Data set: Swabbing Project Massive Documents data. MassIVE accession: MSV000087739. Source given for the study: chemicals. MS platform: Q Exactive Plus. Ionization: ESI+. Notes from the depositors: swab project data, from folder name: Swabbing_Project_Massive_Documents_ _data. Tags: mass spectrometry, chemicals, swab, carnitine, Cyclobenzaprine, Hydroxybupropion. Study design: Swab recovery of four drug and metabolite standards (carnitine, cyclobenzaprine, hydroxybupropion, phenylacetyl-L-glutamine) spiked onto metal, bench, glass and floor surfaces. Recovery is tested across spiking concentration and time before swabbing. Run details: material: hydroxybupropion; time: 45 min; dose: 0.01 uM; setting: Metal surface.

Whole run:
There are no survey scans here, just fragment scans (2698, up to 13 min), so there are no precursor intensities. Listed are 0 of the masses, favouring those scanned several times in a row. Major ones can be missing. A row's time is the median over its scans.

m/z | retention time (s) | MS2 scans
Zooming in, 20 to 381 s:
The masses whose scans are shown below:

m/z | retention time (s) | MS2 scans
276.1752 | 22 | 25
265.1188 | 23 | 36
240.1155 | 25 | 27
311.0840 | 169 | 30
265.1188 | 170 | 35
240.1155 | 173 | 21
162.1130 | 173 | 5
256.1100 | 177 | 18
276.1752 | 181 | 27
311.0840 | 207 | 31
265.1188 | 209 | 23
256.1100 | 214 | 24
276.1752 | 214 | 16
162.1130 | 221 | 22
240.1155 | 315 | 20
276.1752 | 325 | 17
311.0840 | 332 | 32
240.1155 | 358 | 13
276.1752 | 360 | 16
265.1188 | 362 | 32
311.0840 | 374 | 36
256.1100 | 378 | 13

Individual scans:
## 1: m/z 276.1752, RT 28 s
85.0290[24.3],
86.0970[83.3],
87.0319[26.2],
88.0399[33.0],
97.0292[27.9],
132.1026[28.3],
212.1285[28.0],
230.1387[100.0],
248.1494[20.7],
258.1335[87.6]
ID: Likely inorganic or metal-containing ion. This scan alone may not settle the call.

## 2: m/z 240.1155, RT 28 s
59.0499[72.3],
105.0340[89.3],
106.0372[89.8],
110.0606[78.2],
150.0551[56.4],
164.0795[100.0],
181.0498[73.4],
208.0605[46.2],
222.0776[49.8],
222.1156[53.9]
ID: Likely metal adduct ion. This scan alone may not settle the call.

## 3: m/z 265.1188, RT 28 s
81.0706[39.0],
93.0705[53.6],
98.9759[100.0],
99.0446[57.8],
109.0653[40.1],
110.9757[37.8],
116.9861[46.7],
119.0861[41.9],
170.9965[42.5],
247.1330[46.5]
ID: Ion formula C13H17N2O4+; adduct and structure open. This scan alone may not settle the call.

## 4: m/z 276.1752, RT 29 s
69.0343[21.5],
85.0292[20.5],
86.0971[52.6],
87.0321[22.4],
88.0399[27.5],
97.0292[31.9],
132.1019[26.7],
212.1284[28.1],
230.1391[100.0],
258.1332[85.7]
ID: Likely inorganic or metal-containing ion. This scan alone may not settle the call.

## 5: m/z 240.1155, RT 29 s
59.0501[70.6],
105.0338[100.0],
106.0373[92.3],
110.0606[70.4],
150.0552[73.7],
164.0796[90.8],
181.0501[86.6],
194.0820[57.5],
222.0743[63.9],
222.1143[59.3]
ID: Likely metal adduct ion. This scan alone may not settle the call.

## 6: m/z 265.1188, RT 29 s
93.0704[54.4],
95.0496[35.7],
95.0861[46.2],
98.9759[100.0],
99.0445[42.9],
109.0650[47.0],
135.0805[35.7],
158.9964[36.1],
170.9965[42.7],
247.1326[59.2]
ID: Ion formula C13H17N2O4+; adduct and structure open. This scan alone may not settle the call.

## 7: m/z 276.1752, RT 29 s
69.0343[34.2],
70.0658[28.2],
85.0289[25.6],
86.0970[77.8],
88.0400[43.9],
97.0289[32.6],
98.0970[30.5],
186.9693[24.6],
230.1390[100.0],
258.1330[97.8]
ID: Likely inorganic or metal-containing ion. This scan alone may not settle the call.

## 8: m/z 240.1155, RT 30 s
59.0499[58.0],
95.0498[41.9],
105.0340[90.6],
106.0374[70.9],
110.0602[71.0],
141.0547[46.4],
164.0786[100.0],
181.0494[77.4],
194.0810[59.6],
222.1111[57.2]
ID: Low-mass fragments fit 95.0498 C6H7O+, 59.0499 C3H7O+. Formula: undetermined. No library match.

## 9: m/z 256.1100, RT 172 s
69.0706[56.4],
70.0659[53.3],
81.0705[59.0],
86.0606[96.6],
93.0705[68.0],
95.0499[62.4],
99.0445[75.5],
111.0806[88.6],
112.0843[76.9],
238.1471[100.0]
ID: Tentative composition C13H19ClNO2+. This scan alone may not settle the call.

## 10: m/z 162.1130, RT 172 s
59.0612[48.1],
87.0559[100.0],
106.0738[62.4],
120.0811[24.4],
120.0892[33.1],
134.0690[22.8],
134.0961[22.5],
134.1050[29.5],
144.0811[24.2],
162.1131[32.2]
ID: Tentative composition C7H16NO3+. Some main peaks are unassigned, so the spectrum may be mixed.

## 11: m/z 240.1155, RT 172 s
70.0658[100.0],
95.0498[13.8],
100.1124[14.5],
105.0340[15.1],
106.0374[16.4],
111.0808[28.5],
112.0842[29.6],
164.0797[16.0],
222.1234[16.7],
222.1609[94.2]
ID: Low-mass fragments fit 100.1124 C6H14N+, 95.0498 C6H7O+, 70.0658 C4H8N+. Often a marker: 70.0658 (proline immonium); isomers are possible. Formula: undetermined. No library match.

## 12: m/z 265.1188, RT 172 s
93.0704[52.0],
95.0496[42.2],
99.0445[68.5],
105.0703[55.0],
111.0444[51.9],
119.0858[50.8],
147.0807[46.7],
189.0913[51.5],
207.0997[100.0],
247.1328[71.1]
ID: Ion formula C13H17N2O4+; adduct and structure open. Class: Carboxylic acids and derivatives. This scan alone may not settle the call.

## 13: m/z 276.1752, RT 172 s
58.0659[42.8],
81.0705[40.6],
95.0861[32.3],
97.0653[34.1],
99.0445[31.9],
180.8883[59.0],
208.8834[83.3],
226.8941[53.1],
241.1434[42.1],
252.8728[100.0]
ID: Low-mass fragments fit 95.0861 C7H11+, 81.0705 C6H9+, 58.0659 C3H8N+. Formula: undetermined. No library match.

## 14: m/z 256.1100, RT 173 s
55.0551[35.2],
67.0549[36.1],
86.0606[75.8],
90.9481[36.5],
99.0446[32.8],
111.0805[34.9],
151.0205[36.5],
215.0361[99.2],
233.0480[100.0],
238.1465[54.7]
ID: Tentative composition C13H19ClNO2+. This scan alone may not settle the call.

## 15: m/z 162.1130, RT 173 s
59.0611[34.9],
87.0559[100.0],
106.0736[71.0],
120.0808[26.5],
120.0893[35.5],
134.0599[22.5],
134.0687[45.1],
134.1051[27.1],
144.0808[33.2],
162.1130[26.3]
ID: Tentative composition C7H16NO3+. Some main peaks are unassigned, so the spectrum may be mixed.

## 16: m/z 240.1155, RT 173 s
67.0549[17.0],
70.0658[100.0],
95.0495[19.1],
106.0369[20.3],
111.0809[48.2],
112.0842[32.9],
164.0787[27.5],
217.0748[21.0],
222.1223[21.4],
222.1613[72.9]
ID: Low-mass fragments fit 70.0658 C4H8N+, 67.0549 C5H7+. Often a marker: 70.0658 (proline immonium); isomers are possible. Formula: undetermined. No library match.

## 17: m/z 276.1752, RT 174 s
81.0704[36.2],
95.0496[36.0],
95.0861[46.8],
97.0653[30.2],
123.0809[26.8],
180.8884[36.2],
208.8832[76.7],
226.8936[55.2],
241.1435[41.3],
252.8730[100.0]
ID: Low-mass fragments fit 95.0861 C7H11+, 81.0704 C6H9+. Formula: undetermined. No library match.

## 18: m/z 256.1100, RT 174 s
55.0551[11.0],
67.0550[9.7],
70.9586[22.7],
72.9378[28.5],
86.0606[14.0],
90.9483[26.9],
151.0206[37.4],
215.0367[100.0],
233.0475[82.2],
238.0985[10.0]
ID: Reads as iron adduct ion (FeC10H25O2Na+).

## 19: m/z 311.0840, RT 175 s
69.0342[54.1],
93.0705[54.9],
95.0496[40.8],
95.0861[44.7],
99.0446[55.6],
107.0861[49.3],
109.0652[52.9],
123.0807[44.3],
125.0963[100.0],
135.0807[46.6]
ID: Low-mass fragments fit 107.0861 C8H11+, 95.0861 C7H11+, 93.0705 C7H9+, 69.0342 C4H5O+. Formula candidates: C19H16ClO2+ 0.40; C18H16O3P+ 0.33. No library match.

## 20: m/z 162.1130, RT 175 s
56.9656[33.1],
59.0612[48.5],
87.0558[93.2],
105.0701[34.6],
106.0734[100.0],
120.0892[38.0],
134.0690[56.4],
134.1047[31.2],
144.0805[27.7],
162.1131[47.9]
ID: Tentative composition C7H16NO3+. Some main peaks are unassigned, so the spectrum may be mixed.

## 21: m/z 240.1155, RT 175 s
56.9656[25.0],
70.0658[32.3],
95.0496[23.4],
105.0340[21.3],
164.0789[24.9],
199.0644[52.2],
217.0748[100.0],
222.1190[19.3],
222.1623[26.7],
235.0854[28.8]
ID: Low-mass fragments fit 70.0658 C4H8N+. Often a marker: 70.0658 (proline immonium); isomers are possible. Formula: undetermined. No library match.

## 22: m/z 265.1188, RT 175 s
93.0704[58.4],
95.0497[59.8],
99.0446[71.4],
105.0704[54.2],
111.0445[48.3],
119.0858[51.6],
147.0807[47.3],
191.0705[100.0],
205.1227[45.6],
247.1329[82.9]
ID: Likely Phenylacetylglutamine, NC(=O)CCC(NC(=O)Cc1ccccc1)C(=O)O (C13H16N2O4, [M+H]+). Class: Carboxylic acids and derivatives. This scan alone may not settle the call.
Possible structures for C13H16N2O4 [M+H]+ (probability):
- Phenylacetylglutamine, NC(=O)CCC(NC(=O)Cc1ccccc1)C(=O)O: 0.75
- not listed: 0.25

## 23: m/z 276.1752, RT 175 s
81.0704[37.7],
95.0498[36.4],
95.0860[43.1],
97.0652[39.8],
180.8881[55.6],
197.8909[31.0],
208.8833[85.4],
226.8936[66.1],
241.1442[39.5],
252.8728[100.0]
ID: Low-mass fragments fit 95.0860 C7H11+, 81.0704 C6H9+. Formula: undetermined. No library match.

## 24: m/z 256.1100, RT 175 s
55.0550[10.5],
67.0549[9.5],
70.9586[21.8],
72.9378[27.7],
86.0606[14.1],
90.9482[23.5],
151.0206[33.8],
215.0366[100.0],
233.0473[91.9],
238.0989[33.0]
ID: Neutral losses: H2O to 238.0989. Ion formula C13H19ClNO2+; adduct and structure open. Some main peaks are unassigned, so the spectrum may be mixed.

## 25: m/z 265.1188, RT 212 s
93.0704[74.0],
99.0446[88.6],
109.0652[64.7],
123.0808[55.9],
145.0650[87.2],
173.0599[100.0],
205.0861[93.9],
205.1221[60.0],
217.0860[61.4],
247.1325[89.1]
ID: Tentative composition C13H17N2O4+.

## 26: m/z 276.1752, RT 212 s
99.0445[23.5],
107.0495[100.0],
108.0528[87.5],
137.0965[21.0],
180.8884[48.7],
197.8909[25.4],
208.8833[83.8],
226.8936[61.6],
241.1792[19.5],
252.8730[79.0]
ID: Formula: undetermined. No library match.

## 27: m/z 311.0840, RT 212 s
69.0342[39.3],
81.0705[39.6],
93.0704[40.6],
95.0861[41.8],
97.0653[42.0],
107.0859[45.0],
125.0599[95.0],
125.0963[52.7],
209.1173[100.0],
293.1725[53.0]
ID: [M+H]+ of C12H14N4O4S; a weak lead is Sulfadimethoxine, COc1cc(NS(=O)(=O)c2ccc(N)cc2)nc(OC)n1 or something close to it. This scan alone may not settle the call.
Possible structures for C12H14N4O4S [M+H]+ (probability):
- Sulfadimethoxine, COc1cc(NS(=O)(=O)c2ccc(N)cc2)nc(OC)n1: 0.23
- Sulfadoxine, COc1ncnc(NS(=O)(=O)c2ccc(N)cc2)c1OC: 0.05
- sulphamoprine, COc1cc(OC)nc(NS(=O)(=O)c2ccc(N)cc2)n1: 0.04
- not listed: 0.68

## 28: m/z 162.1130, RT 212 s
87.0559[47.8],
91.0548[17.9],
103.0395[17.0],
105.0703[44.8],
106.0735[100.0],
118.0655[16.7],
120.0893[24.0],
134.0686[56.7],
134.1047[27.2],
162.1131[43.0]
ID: Neutral losses: C3H9N to 103.0395. Ion formula C7H16NO3+; adduct and structure open. This scan alone may not settle the call.

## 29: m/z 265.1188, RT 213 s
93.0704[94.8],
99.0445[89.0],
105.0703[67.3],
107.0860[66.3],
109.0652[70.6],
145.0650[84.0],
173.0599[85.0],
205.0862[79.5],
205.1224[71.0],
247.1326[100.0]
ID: Tentative composition C13H17N2O4+.

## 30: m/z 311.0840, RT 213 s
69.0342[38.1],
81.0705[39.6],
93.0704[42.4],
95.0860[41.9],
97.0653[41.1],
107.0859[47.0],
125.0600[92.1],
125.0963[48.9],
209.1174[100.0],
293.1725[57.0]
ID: [M+H]+ of C12H14N4O4S; a weak lead is Sulfadimethoxine, COc1cc(NS(=O)(=O)c2ccc(N)cc2)nc(OC)n1 or something close to it. This scan alone may not settle the call.
Possible structures for C12H14N4O4S [M+H]+ (probability):
- Sulfadimethoxine, COc1cc(NS(=O)(=O)c2ccc(N)cc2)nc(OC)n1: 0.27
- Sulfadoxine, COc1ncnc(NS(=O)(=O)c2ccc(N)cc2)c1OC: 0.06
- sulphamoprine, COc1cc(OC)nc(NS(=O)(=O)c2ccc(N)cc2)n1: 0.04
- not listed: 0.63

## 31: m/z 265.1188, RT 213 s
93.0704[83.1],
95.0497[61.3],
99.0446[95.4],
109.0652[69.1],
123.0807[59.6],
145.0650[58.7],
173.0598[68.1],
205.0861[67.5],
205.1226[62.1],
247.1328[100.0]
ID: Ion formula C13H17N2O4+; adduct and structure open. Class: Carboxylic acids and derivatives. This scan alone may not settle the call.

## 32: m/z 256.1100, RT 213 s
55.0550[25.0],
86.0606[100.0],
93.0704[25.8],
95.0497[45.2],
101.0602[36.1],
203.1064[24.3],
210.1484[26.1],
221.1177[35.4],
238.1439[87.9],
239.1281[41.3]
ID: Tentative composition C13H19ClNO2+. This spectrum alone may not be enough to confirm it.
Possible structures for C13H18ClNO2 [M+H]+ (probability):
- Radafaxine, CC1NC(C)(C)COC1(O)c1cccc(Cl)c1: 0.20
- hydroxybupropion, CC(NC(C)(C)CO)C(=O)c1cccc(Cl)c1: 0.03
- 2-(4-chlorophenyl)-3,5,5-trimethylmorpholin-2-ol, CC1NC(C)(C)COC1(O)c1ccc(Cl)cc1: 0.03
- not listed: 0.74

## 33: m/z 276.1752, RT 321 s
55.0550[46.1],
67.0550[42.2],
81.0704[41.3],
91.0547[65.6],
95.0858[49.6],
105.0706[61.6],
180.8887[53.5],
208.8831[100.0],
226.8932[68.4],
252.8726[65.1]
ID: Tentative composition C20H22N+. This scan alone may not settle the call.

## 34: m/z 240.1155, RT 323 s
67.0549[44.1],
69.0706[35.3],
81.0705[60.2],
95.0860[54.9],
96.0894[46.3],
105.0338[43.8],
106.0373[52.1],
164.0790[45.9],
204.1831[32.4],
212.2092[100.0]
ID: Tentative composition C13H19ClNO+. This scan alone may not settle the call.

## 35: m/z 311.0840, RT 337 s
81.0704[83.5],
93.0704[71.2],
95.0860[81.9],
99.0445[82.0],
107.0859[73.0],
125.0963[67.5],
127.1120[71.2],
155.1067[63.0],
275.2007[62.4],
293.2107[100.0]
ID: Low-mass fragments fit 107.0859 C8H11+, 95.0860 C7H11+, 93.0704 C7H9+, 81.0704 C6H9+. Formula: undetermined. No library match.

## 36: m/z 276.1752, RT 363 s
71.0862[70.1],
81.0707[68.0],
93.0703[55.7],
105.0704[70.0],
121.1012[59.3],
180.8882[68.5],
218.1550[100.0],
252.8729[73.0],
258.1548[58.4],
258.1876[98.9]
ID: Tentative composition C20H22N+. This scan alone may not settle the call.

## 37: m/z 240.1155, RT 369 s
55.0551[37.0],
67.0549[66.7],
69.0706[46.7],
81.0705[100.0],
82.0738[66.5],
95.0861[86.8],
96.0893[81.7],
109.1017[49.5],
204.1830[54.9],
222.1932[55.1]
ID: Low-mass fragments fit 109.1017 C8H13+, 95.0861 C7H11+, 81.0705 C6H9+, 69.0706 C5H9+, 67.0549 C5H7+. Formula: undetermined. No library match.

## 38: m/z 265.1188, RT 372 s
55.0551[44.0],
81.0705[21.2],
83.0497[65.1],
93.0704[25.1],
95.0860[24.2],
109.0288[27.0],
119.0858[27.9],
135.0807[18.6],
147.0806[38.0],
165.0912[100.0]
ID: Tentative composition C13H17N2O4+.

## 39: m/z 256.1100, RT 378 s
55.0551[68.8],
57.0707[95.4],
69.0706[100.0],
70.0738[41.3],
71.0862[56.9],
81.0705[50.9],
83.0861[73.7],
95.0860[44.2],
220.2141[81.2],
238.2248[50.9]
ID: Tentative composition C13H19ClNO2+. This scan alone may not settle the call.

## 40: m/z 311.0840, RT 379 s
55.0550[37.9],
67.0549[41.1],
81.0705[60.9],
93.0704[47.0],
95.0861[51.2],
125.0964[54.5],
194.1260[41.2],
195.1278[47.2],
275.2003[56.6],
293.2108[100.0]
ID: Low-mass fragments fit 95.0861 C7H11+, 93.0704 C7H9+, 81.0705 C6H9+, 67.0549 C5H7+, 55.0550 C4H7+. Formula: undetermined. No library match.

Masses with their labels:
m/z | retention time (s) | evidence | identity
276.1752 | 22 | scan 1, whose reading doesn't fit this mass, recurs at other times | unassigned (perhaps background, or a peak's tail)
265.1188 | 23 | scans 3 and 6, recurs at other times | probably C13H17N2O4+ (perhaps background, or a peak's tail)
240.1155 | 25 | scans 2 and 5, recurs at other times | probably a metal adduct ion (perhaps background, or a peak's tail)
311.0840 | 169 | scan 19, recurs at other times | unassigned (perhaps background, or a peak's tail)
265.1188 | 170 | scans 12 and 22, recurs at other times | likely Phenylacetylglutamine, C13H16N2O4 [M+H]+ (perhaps background, or a peak's tail)
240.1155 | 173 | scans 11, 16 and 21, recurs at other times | unassigned (perhaps background, or a peak's tail)
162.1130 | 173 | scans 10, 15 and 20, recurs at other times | tentatively C7H16NO3+ (the spectrum may be mixed) (perhaps background, or a peak's tail)
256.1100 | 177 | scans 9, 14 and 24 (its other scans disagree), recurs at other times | tentatively C13H19ClNO2+ (perhaps background, or a peak's tail)
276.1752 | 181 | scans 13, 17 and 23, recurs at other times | unassigned (perhaps background, or a peak's tail)
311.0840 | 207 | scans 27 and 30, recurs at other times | tentatively Sulfadimethoxine or an isomer, C12H14N4O4S [M+H]+, often an added standard (perhaps background, or a peak's tail)
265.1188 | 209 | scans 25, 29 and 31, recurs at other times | tentatively C13H17N2O4+ (perhaps background, or a peak's tail)
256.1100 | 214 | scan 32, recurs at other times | tentatively C13H19ClNO2+ (perhaps background, or a peak's tail)
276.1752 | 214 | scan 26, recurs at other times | unassigned (perhaps background, or a peak's tail)
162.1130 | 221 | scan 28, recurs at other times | probably C7H16NO3+ (perhaps background, or a peak's tail)
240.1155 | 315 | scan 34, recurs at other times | tentatively C13H19ClNO+ (perhaps background, or a peak's tail)
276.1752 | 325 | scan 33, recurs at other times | tentatively C20H22N+ (perhaps background, or a peak's tail)
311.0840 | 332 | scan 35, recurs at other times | unassigned (perhaps background, or a peak's tail)
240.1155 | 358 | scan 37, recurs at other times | unassigned (perhaps background, or a peak's tail)
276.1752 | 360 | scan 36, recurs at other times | tentatively C20H22N+ (perhaps background, or a peak's tail)
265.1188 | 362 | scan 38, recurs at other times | tentatively C13H17N2O4+ (perhaps background, or a peak's tail)
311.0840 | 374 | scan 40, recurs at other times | unassigned (perhaps background, or a peak's tail)
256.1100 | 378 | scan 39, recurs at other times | tentatively C13H19ClNO2+ (perhaps background, or a peak's tail)